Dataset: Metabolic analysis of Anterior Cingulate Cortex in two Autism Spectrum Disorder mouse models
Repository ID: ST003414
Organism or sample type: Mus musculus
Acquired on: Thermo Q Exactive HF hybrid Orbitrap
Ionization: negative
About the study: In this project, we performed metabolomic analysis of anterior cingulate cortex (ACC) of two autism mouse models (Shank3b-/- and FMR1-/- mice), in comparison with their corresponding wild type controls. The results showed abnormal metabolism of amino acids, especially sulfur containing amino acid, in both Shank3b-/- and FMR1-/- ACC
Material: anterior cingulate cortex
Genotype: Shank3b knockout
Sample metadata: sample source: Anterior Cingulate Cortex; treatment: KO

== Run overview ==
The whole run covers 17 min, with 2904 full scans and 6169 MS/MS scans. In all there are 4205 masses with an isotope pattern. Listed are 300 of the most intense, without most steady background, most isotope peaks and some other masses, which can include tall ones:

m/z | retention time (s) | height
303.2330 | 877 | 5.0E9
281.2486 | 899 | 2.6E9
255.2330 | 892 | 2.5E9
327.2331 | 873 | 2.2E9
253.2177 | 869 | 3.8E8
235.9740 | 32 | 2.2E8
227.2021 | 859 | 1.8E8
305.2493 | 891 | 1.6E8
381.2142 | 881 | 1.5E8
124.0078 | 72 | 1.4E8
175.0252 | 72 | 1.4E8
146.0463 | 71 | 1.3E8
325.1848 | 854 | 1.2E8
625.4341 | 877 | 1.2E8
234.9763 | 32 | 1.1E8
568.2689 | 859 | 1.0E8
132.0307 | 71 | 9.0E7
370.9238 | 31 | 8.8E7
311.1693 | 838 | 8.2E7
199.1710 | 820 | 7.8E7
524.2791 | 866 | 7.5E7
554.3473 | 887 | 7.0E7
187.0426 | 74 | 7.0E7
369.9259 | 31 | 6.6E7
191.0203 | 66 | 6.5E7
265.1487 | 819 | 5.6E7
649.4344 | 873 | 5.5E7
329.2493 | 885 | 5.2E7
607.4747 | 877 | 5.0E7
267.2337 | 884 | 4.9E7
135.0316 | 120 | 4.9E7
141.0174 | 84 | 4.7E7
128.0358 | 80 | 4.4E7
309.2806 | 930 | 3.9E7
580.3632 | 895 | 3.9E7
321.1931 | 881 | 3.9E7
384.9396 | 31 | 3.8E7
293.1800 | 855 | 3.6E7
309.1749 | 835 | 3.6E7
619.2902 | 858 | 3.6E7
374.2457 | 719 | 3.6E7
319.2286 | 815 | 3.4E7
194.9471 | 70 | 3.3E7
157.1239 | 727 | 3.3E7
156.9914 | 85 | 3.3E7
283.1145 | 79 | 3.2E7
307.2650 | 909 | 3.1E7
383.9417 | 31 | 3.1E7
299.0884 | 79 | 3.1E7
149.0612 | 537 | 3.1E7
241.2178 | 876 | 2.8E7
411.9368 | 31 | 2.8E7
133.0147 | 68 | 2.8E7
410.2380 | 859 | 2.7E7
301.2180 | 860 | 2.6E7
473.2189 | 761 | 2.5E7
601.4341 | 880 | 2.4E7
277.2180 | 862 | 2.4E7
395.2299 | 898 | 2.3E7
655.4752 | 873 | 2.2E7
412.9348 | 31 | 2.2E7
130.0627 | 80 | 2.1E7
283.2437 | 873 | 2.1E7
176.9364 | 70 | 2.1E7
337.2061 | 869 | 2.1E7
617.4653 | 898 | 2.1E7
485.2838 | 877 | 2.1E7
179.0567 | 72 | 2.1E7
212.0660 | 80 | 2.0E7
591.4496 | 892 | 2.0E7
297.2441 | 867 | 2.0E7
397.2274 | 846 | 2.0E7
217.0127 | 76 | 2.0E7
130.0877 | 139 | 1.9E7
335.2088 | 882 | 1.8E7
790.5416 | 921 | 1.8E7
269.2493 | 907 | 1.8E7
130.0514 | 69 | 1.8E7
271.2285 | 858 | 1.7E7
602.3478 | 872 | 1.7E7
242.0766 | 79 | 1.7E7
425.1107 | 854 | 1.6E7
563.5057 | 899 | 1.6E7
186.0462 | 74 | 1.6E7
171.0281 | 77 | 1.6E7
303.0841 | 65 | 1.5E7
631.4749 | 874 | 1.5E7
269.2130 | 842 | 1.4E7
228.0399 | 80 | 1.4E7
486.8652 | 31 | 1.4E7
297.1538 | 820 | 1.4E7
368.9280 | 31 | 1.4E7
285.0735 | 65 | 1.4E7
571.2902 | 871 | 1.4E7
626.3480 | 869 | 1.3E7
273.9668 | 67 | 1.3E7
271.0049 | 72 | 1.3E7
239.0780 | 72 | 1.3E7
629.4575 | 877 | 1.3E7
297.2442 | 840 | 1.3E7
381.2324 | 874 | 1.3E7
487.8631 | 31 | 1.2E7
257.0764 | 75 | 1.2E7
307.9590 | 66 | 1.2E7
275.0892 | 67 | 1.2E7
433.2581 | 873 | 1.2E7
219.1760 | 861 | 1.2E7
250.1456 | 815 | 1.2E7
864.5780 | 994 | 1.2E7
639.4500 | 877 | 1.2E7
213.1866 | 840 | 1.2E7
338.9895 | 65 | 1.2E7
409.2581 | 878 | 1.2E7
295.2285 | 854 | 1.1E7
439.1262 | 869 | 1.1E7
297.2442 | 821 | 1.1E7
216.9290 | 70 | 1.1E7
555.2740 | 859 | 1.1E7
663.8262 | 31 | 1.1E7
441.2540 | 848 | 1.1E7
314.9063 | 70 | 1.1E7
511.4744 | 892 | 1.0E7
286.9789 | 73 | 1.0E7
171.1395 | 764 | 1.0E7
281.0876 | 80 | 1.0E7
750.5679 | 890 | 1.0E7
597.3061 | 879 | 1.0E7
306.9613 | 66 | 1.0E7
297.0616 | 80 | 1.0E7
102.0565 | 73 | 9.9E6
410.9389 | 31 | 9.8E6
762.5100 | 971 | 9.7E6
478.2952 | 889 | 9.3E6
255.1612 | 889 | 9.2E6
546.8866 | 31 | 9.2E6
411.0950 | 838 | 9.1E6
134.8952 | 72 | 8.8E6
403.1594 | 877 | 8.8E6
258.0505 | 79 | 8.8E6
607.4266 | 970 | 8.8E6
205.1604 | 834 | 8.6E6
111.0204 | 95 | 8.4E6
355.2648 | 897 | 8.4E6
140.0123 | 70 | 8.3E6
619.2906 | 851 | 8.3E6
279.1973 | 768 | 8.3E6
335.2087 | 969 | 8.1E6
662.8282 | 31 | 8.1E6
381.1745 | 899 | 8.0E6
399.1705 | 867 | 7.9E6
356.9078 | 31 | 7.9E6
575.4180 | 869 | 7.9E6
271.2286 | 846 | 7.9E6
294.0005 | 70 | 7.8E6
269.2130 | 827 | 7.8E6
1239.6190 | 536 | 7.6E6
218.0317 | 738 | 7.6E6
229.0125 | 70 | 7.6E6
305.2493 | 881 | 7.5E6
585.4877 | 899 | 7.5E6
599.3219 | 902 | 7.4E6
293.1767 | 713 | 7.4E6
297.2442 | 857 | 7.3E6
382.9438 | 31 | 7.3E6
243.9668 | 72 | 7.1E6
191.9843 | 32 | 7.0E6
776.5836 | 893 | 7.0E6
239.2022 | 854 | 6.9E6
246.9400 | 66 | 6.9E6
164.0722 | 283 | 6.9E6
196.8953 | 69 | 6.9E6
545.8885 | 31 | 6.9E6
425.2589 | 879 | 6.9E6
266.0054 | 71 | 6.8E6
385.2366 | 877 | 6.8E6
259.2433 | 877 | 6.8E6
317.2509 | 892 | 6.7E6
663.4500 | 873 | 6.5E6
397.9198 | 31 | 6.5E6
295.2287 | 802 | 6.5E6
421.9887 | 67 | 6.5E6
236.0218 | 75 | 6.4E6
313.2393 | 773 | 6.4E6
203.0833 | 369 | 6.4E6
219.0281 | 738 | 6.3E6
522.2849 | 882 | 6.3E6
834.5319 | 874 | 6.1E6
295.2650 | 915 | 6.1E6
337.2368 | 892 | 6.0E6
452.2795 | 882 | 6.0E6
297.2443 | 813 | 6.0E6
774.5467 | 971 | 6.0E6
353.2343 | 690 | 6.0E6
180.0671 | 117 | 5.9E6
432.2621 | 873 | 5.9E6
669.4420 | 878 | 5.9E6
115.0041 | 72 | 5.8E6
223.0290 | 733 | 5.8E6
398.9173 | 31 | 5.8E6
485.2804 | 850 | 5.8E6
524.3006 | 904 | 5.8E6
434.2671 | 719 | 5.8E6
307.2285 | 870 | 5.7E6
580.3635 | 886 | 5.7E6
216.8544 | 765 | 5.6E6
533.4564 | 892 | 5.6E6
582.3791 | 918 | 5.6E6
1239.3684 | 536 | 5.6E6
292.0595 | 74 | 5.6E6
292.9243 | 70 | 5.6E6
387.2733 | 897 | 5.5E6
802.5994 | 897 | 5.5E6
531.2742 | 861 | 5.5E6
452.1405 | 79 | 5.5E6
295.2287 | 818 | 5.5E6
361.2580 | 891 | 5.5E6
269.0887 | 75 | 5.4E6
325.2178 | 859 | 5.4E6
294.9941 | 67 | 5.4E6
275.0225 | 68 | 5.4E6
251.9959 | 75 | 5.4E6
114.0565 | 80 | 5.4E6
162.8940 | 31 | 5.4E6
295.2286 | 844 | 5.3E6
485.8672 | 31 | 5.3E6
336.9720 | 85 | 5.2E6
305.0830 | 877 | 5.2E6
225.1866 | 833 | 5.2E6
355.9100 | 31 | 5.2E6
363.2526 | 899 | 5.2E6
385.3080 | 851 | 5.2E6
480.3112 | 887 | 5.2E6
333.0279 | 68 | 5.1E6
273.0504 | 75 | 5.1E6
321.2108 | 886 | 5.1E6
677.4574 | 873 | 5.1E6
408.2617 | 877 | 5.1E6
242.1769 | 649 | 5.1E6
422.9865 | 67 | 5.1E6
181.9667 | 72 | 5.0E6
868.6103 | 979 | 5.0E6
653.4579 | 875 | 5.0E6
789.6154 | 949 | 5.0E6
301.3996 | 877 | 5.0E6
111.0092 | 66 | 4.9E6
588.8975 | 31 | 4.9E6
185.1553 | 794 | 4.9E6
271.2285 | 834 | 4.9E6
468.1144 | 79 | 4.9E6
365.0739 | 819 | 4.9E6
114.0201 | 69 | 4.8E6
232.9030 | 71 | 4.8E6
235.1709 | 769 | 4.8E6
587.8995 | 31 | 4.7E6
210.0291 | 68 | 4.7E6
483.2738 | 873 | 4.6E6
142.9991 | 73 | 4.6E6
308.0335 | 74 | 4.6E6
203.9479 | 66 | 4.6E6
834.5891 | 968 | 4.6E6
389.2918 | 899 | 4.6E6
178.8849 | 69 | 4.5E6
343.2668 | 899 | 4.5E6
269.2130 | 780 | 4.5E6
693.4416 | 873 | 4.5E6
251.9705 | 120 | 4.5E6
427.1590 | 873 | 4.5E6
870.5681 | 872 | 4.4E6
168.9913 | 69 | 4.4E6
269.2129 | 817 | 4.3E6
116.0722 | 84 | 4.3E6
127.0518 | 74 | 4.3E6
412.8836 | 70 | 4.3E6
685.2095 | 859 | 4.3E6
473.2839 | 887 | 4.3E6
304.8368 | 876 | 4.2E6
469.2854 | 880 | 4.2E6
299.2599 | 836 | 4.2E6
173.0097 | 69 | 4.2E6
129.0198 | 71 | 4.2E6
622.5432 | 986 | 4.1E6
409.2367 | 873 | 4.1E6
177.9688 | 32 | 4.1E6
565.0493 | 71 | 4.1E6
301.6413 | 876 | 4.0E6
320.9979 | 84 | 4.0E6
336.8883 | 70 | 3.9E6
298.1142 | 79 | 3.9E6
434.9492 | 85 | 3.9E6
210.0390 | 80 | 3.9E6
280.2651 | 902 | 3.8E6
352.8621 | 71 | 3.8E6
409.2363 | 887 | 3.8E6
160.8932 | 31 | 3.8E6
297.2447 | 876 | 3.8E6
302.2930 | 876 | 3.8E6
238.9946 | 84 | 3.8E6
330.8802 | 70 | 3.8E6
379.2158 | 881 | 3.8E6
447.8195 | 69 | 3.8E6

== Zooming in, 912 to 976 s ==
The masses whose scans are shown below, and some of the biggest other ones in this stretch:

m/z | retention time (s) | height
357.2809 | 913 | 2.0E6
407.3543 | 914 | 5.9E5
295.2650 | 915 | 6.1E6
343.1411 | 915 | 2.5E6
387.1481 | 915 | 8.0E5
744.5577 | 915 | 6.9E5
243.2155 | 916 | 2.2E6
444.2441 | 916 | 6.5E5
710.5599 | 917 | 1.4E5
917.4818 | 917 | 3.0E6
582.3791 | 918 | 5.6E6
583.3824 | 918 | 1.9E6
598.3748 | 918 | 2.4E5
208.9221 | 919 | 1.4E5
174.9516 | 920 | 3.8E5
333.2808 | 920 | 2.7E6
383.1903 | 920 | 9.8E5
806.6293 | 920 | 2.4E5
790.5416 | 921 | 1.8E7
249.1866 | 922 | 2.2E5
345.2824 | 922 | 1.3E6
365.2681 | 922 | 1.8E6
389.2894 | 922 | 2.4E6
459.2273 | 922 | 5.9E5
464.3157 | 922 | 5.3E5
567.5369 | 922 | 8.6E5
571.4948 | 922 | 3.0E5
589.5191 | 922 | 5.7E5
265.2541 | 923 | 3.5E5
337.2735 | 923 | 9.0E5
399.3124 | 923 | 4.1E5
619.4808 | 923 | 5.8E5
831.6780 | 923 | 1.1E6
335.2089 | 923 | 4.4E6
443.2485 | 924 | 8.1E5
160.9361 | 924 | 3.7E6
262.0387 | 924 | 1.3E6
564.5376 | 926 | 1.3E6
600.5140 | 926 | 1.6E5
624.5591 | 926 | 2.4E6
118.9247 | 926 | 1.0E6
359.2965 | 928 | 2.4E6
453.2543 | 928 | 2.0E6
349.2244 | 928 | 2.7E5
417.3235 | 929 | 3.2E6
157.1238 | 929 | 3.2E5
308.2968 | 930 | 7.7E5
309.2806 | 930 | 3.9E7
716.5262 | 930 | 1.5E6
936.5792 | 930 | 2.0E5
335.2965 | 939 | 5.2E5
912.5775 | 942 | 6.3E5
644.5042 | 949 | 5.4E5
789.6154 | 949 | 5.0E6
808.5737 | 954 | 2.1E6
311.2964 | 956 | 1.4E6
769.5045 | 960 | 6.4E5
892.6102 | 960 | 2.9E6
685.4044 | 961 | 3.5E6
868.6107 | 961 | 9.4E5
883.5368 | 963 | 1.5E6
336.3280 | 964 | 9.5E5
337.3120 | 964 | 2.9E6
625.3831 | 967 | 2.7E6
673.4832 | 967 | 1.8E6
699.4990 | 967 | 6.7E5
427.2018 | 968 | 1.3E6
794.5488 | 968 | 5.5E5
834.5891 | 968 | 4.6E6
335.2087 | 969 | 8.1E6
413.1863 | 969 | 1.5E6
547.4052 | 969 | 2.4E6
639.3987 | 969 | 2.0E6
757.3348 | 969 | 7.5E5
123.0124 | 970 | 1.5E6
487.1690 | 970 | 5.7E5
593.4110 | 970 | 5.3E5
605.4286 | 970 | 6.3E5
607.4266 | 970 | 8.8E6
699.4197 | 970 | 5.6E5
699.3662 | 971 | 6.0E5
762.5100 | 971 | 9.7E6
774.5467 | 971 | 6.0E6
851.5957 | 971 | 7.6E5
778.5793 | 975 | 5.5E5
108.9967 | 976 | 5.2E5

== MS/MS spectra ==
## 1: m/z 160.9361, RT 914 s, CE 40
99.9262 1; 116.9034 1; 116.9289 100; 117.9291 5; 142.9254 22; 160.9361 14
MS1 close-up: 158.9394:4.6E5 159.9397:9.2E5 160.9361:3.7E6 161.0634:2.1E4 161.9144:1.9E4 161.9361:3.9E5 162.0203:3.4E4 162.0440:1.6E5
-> Likely inorganic or metal-containing ion.

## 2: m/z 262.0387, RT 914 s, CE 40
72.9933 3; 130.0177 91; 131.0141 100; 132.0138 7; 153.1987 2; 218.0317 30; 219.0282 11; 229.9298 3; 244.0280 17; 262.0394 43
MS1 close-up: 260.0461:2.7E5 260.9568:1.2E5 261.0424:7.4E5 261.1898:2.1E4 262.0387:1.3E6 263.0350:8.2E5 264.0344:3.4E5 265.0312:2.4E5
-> Likely metal adduct ion.

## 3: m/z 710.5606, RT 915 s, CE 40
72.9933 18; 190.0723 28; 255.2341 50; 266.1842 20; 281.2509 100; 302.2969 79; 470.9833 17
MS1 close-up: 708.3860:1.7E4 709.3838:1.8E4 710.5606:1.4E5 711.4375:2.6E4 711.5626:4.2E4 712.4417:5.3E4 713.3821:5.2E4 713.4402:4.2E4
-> Tentative composition C41H76NO8-. This scan alone may not settle the call.

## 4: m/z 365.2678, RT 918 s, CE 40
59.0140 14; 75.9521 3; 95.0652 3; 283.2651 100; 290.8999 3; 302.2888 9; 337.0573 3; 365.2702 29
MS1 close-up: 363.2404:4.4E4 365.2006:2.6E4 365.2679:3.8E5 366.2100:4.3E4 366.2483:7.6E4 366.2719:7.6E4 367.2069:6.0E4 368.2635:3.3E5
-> Ranked ion formulas (unconfirmed): C20H36F3O2-, score 0.12.

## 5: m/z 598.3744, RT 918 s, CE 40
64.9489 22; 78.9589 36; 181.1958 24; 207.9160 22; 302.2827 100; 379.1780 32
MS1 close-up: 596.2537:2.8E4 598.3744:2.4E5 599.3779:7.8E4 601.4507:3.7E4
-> Ranked ion formulas (unconfirmed): C28H57NO10P-, score 0.46.

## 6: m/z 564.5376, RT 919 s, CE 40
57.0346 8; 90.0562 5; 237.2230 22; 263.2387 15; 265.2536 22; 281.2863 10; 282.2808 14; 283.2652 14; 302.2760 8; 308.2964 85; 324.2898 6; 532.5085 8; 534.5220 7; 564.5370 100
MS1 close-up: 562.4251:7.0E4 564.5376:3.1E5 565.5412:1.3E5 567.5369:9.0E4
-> C36H71NO3, seen as [M-H]-: Cer 36:1;O2. Compound class: ceramide.
Annotated peaks: m/z 237.2230 C16H29O- | m/z 263.2387 C18H31O- | m/z 265.2536 C18H33O- | m/z 282.2808 C18H36NO- | m/z 283.2652 C18H35O2- | m/z 308.2964 C20H38NO- | m/z 564.5370 C36H70NO3- precursor

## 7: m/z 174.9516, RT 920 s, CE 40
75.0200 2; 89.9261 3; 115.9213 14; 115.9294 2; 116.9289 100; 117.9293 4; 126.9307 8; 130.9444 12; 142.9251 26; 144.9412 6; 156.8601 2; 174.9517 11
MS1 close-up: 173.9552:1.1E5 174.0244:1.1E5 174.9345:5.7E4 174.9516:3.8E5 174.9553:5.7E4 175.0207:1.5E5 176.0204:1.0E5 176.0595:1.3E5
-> Likely inorganic or metal-containing ion.

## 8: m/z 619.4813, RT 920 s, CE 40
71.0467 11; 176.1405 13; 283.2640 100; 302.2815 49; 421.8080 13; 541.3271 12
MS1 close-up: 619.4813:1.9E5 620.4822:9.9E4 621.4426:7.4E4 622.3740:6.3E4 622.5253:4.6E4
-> Ranked ion formulas (unconfirmed): C35H63N4O5-, score 0.08.

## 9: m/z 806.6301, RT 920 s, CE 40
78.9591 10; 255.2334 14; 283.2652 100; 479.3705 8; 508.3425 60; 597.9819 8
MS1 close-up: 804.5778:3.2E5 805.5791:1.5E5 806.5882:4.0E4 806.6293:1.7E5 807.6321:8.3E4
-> Tentative composition C44H89NO9P-. Likely class: Glycerophospholipids.
Annotated peaks: m/z 78.9591 O3P- | m/z 255.2334 C16H31O2- | m/z 283.2652 C18H35O2- | m/z 508.3425 C25H51NO7P-

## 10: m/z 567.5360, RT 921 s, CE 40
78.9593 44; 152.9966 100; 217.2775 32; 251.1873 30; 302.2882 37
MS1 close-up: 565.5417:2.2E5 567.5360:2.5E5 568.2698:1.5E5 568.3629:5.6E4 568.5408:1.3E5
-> Tentative composition C36H71O4-. This scan alone may not settle the call. Much of the strong signal is not assigned to this ion.

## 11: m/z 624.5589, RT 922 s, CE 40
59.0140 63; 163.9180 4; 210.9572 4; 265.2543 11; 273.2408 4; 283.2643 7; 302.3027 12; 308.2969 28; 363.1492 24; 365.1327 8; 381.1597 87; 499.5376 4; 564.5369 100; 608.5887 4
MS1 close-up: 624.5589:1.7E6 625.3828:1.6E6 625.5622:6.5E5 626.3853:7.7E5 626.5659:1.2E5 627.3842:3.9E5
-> Elutes with scan 6, and the two masses fit one molecule, C36H71NO3, as [M-H]- there and [M+CH3COO]- here. A weak lead: Cer 36:1;O2, C36H71NO3, [M+CH3COO]-. This ion alone may not settle the call.
Annotated peaks: m/z 59.0140 C2H3O2- | m/z 265.2543 C18H33O- | m/z 283.2643 C18H35O2- | m/z 308.2969 C20H38NO- | m/z 564.5369 C36H70NO3- loss of C2H4O2

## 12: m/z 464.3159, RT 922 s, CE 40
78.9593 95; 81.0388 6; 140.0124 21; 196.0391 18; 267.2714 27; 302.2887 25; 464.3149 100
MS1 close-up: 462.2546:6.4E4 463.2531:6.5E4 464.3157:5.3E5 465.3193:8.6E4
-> C23H47NO6P-; most likely C23H48NO6P as [M-H]-. No structure assigned. Likely class: Glycerophospholipids.
Annotated peaks: m/z 78.9593 O3P- | m/z 140.0124 C2H7NO4P- | m/z 196.0391 C5H11NO5P- | m/z 464.3149 C23H47NO6P- precursor

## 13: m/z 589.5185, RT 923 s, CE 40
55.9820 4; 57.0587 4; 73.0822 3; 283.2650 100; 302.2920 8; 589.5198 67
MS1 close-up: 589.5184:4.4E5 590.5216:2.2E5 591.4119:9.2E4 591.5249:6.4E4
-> Composition C36H70NaO4-; not identified further. This ion alone may not settle the call.
Annotated peaks: m/z 283.2650 C18H35O2- | m/z 589.5198 C36H70NaO4- precursor

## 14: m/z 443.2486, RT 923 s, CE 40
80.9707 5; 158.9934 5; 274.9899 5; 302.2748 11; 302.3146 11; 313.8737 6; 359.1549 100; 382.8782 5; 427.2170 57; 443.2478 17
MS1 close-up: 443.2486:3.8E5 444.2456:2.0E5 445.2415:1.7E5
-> Ranked ion formulas (unconfirmed): C26H36ClN2O2-, score 0.69; C23H39O6S-, score 0.28. Top candidate: [M-H]- of C26H37ClN2O2. Under C26H36ClN2O2-: assigned ions: 427.2170 C25H32ClN2O2-, 359.1549 C20H24ClN2O2-.

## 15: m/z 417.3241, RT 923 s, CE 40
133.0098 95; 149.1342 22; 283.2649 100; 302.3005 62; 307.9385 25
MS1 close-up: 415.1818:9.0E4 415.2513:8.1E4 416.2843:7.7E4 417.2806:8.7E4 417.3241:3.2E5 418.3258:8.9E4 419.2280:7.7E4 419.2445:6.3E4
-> Tentative composition C23H45O6-. This scan alone may not settle the call.

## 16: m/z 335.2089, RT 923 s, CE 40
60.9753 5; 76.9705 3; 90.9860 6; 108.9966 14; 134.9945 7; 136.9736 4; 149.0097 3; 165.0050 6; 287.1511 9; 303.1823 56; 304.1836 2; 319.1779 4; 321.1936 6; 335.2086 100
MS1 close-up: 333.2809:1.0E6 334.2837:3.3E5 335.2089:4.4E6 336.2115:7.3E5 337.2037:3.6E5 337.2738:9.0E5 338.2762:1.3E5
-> Losses from the precursor: CH4O to 303.1823. Ranked ion formulas (unconfirmed): C16H31O7-, score 0.87. Top candidate: [M-H]- of C16H32O7. Under C16H31O7-: assigned product ions: 321.1936 C15H29O7-, 319.1779 C15H27O7-, 303.1823 C15H27O6-, 287.1511 C14H23O6-, 165.0050 C4H5O7-, 149.0097 C4H5O6-, 134.9945 C3H3O6-.

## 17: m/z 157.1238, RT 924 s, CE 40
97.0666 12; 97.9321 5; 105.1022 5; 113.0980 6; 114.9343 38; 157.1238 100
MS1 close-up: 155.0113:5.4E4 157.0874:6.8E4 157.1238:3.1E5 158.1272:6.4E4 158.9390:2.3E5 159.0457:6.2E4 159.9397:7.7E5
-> C9H17O2-; most likely C9H18O2 as [M-H]-. No structure assigned.

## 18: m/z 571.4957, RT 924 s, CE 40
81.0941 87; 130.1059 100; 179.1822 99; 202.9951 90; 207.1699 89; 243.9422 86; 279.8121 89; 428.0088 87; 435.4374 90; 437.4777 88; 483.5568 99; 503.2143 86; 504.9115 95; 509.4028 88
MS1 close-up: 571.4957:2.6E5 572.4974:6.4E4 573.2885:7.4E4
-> Tentative composition C34H67O6-. This scan alone may not settle the call. Much of the strong signal is not assigned to this ion.

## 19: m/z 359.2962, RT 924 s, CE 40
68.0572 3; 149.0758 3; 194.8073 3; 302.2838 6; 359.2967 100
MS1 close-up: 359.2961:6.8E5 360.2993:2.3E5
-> Tentative composition C24H39O2-.

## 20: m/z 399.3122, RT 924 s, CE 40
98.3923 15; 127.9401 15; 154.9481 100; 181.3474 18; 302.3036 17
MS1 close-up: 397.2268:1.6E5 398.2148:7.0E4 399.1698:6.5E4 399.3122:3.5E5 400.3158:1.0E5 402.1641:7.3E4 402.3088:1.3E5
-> Tentative composition C23H43O5-. This ion alone may not settle the call. Much of the strong signal is not assigned to this ion.

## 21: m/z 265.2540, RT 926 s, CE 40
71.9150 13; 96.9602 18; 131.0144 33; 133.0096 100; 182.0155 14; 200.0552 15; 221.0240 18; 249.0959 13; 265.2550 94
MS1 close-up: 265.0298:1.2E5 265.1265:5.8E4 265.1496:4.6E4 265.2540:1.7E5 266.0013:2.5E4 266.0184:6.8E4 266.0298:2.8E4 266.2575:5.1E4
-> Appears at about the same time as scan 6, which has this ion among its fragments, so it may be a piece formed before the scan. Going by this scan only: Tentative composition C18H33O-. This ion alone may not settle the call. Much of the strong signal is not assigned to this ion. The spectrum may be mixed.

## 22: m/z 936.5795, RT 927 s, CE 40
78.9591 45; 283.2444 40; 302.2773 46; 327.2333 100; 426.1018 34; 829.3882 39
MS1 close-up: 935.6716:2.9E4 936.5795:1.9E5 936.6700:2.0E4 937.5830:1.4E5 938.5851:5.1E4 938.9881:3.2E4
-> Probably PS 48:11, C54H84NO10P, as [M-H]-.
Annotated peaks: m/z 78.9591 O3P- | m/z 283.2444 C21H31- | m/z 327.2333 C22H31O2-

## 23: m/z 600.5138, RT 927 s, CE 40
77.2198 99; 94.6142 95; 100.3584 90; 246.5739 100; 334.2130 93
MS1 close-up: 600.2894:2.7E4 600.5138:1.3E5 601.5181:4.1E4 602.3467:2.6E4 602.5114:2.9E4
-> Elutes with scan 6, and together they fit one molecule, C36H71NO3, as [M-H]- there and [M+Cl]- here. The ion is then C36H71ClNO3-.

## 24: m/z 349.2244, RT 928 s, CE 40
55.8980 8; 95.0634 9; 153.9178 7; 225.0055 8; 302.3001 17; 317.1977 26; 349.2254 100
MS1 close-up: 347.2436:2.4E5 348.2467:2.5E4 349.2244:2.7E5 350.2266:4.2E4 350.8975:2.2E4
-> Tentative composition C17H33O7-. This scan alone may not settle the call.

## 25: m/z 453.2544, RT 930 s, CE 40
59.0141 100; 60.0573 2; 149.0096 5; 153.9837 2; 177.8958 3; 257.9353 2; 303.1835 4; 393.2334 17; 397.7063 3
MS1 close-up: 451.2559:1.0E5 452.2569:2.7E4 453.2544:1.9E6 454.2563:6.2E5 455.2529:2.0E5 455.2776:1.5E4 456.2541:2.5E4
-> Losses from the precursor: C2H4O2 to 393.2334.

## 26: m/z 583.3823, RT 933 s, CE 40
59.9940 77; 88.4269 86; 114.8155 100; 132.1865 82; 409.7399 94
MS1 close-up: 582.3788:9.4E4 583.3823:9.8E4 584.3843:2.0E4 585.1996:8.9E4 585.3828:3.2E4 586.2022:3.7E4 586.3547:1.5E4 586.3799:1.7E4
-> Composition C28H57NO9P-; not identified further. What was isolated is the M+1 isotope of that ion.

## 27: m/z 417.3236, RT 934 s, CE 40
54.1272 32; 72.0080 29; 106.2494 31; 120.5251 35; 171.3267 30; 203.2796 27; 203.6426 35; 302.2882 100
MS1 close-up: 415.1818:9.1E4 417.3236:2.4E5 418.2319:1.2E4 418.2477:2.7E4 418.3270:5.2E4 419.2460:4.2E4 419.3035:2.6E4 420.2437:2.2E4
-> Tentative composition C23H45O6-. This scan alone may not settle the call. Much of the strong signal is not assigned to this ion.

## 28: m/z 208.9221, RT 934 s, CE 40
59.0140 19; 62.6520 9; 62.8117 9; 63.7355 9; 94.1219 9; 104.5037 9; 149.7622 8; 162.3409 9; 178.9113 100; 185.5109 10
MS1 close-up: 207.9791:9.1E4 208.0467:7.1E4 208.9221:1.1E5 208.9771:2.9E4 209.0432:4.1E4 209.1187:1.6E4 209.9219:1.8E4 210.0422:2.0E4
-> Likely inorganic or metal-containing ion. This scan alone may not settle the call.

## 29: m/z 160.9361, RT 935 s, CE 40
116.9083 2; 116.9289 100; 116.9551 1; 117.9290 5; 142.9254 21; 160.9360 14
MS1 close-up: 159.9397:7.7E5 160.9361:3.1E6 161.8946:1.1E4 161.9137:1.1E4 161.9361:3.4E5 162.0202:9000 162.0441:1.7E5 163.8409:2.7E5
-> Likely inorganic or metal-containing ion.

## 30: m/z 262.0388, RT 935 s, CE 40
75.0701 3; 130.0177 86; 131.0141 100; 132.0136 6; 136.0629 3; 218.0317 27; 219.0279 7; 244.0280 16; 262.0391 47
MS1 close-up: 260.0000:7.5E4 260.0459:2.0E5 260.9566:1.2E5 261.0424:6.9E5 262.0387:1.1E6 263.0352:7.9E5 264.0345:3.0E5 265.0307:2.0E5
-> Likely metal adduct ion.

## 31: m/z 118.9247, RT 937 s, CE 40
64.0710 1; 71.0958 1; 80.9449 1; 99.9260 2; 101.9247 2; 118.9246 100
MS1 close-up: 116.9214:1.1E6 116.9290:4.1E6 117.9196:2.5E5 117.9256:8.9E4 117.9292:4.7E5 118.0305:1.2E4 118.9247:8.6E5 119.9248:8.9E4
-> Likely inorganic or metal-containing ion.

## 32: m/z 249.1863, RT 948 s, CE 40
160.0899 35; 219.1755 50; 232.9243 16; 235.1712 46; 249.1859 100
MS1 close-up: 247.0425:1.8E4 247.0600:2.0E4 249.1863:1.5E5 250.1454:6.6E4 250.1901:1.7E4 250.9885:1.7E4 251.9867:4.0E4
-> C16H25O2-; most likely C16H26O2 as [M-H]-. No structure assigned. Likely class: Benzene and substituted derivatives.
Annotated peaks: m/z 160.0899 C11H12O-• | m/z 219.1755 C15H23O- loss of CH2O | m/z 235.1712 C15H23O2- loss of CH2 | m/z 249.1859 C16H25O2- precursor
Candidates for C16H26O2 [M-H]-, with the chance of each: 0.28 2,6-ditert-butyl-4-(methoxymethyl)phenol, COCc1cc(C(C)(C)C)c(O)c(C(C)(C)C)c1 | 0.06 4-(methoxymethyl)-2,6-bis(2-methylpropyl)phenol, COCc1cc(CC(C)C)c(O)c(CC(C)C)c1 | 0.06 Cc1cc(C(C)(C)CC(C)(C)C)cc(CO)c1O | 0.04 2,6-di(butan-2-yl)-4-(methoxymethyl)phenol, CCC(C)c1cc(COC)cc(C(C)CC)c1O | 0.56 not listed

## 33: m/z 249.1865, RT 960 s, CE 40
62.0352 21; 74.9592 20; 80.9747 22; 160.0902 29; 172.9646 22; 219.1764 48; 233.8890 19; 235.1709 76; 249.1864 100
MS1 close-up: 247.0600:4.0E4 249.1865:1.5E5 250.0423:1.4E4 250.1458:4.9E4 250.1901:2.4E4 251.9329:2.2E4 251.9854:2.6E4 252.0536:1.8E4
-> Composition C16H25O2-; not identified further. This scan alone may not settle the call.
Annotated peaks: m/z 160.0902 C11H12O-• | m/z 219.1764 C15H23O- loss of CH2O | m/z 235.1709 C15H23O2- loss of CH2 | m/z 249.1864 C16H25O2- precursor

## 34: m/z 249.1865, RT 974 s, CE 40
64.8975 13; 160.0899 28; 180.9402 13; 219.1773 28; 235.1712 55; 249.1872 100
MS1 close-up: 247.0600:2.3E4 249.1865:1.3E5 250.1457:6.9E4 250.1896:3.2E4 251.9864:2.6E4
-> Composition C16H25O2-; not identified further.
Annotated peaks: m/z 160.0899 C11H12O-• | m/z 235.1712 C15H23O2- loss of CH2 | m/z 249.1872 C16H25O2- precursor

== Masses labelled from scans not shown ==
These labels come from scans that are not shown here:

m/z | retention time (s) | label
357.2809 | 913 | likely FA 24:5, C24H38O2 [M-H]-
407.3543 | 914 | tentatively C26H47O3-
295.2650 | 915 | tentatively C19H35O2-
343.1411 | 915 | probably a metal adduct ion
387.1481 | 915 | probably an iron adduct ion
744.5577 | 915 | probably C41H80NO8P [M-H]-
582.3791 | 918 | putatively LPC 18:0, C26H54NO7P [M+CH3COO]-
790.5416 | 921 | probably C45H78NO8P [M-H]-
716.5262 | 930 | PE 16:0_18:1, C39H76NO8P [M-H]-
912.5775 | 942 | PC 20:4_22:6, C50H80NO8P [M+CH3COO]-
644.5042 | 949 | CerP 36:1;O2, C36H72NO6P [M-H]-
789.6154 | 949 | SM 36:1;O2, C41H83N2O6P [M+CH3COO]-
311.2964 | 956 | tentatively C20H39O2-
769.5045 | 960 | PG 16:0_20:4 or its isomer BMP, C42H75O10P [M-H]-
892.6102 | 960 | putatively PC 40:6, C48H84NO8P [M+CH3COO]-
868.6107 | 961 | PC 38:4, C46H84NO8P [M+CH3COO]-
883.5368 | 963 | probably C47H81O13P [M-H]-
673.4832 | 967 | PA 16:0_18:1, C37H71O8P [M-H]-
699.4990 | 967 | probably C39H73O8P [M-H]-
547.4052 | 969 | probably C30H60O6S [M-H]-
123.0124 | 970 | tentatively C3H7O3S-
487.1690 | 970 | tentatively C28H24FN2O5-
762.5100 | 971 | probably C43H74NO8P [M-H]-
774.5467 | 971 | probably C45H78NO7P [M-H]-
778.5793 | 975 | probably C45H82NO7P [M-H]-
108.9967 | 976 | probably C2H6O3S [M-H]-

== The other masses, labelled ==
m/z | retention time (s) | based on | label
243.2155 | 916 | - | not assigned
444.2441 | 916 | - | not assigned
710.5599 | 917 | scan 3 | tentatively C41H76NO8-
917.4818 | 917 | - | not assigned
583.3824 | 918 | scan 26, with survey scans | probably an isotope peak of 582.3791
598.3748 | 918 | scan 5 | not assigned
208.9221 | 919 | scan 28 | probably an inorganic or metal-containing ion
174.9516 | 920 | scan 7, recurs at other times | probably an inorganic or metal-containing ion (perhaps background, or a peak's tail)
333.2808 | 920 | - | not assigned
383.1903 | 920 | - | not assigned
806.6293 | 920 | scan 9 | tentatively C44H89NO9P-
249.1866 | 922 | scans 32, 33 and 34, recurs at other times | probably C16H26O2 [M-H]- (perhaps background, or a peak's tail)
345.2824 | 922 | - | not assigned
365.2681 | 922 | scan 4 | not assigned
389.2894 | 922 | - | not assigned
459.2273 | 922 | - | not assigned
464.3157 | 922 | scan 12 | probably C23H48NO6P [M-H]-
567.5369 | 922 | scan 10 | tentatively C36H71O4- (the spectrum may be mixed)
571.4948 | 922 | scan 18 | tentatively C34H67O6- (the spectrum may be mixed)
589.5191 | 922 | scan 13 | probably C36H70NaO4-
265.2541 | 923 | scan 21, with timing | C18H33O-, probably an in-source fragment of the molecule that gives 564.5376 (putatively Cer 36:1;O2)
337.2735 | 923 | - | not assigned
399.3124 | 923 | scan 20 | tentatively C23H43O5- (the spectrum may be mixed)
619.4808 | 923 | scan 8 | not assigned
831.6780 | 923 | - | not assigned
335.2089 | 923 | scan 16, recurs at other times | not assigned (perhaps background, or a peak's tail)
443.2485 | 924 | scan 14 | not assigned
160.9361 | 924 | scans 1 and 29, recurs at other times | probably an inorganic or metal-containing ion (perhaps background, or a peak's tail)
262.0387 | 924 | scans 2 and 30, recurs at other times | probably a metal adduct ion (perhaps background, or a peak's tail)
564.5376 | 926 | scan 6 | putatively Cer 36:1;O2, C36H71NO3 [M-H]-
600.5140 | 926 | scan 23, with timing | probably [M+Cl]- of the molecule that gives 564.5376 (putatively Cer 36:1;O2)
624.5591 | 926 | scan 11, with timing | probably [M+CH3COO]- of the molecule that gives 564.5376 (putatively Cer 36:1;O2)
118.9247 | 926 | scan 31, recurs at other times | probably an inorganic or metal-containing ion (perhaps background, or a peak's tail)
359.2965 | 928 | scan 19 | tentatively C24H39O2-
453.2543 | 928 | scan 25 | not assigned
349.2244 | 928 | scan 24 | tentatively C17H33O7-
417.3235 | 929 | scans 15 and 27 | tentatively C23H45O6-
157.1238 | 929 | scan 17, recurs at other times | probably C9H18O2 [M-H]- (perhaps background, or a peak's tail)
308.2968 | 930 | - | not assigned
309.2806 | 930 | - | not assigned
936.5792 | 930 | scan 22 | likely PS 48:11, C54H84NO10P [M-H]-
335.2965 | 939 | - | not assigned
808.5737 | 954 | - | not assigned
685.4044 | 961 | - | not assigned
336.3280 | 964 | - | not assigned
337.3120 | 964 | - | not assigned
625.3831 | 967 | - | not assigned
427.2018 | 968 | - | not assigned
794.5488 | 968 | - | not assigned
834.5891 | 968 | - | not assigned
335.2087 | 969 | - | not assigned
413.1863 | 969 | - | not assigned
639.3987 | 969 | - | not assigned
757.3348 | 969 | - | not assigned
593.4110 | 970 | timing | probably [M+HCOO]- of the molecule that gives 547.4052 (C30H60O6S)
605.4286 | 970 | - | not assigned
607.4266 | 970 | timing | probably [M+CH3COO]- of the molecule that gives 547.4052 (C30H60O6S)
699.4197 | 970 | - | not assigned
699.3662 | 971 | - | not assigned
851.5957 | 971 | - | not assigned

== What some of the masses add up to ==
- At 926 s, 4 masses probably come from one molecule, putatively Cer 36:1;O2 (C36H71NO3): 564.5376 [M-H]-, 624.5591 [M+CH3COO]-, 600.5140 [M+Cl]- and 265.2541 fragment.
- At 969 s, 3 masses probably come from one molecule, C30H60O6S: 547.4052 [M-H]-, 593.4110 [M+HCOO]- and 607.4266 [M+CH3COO]-.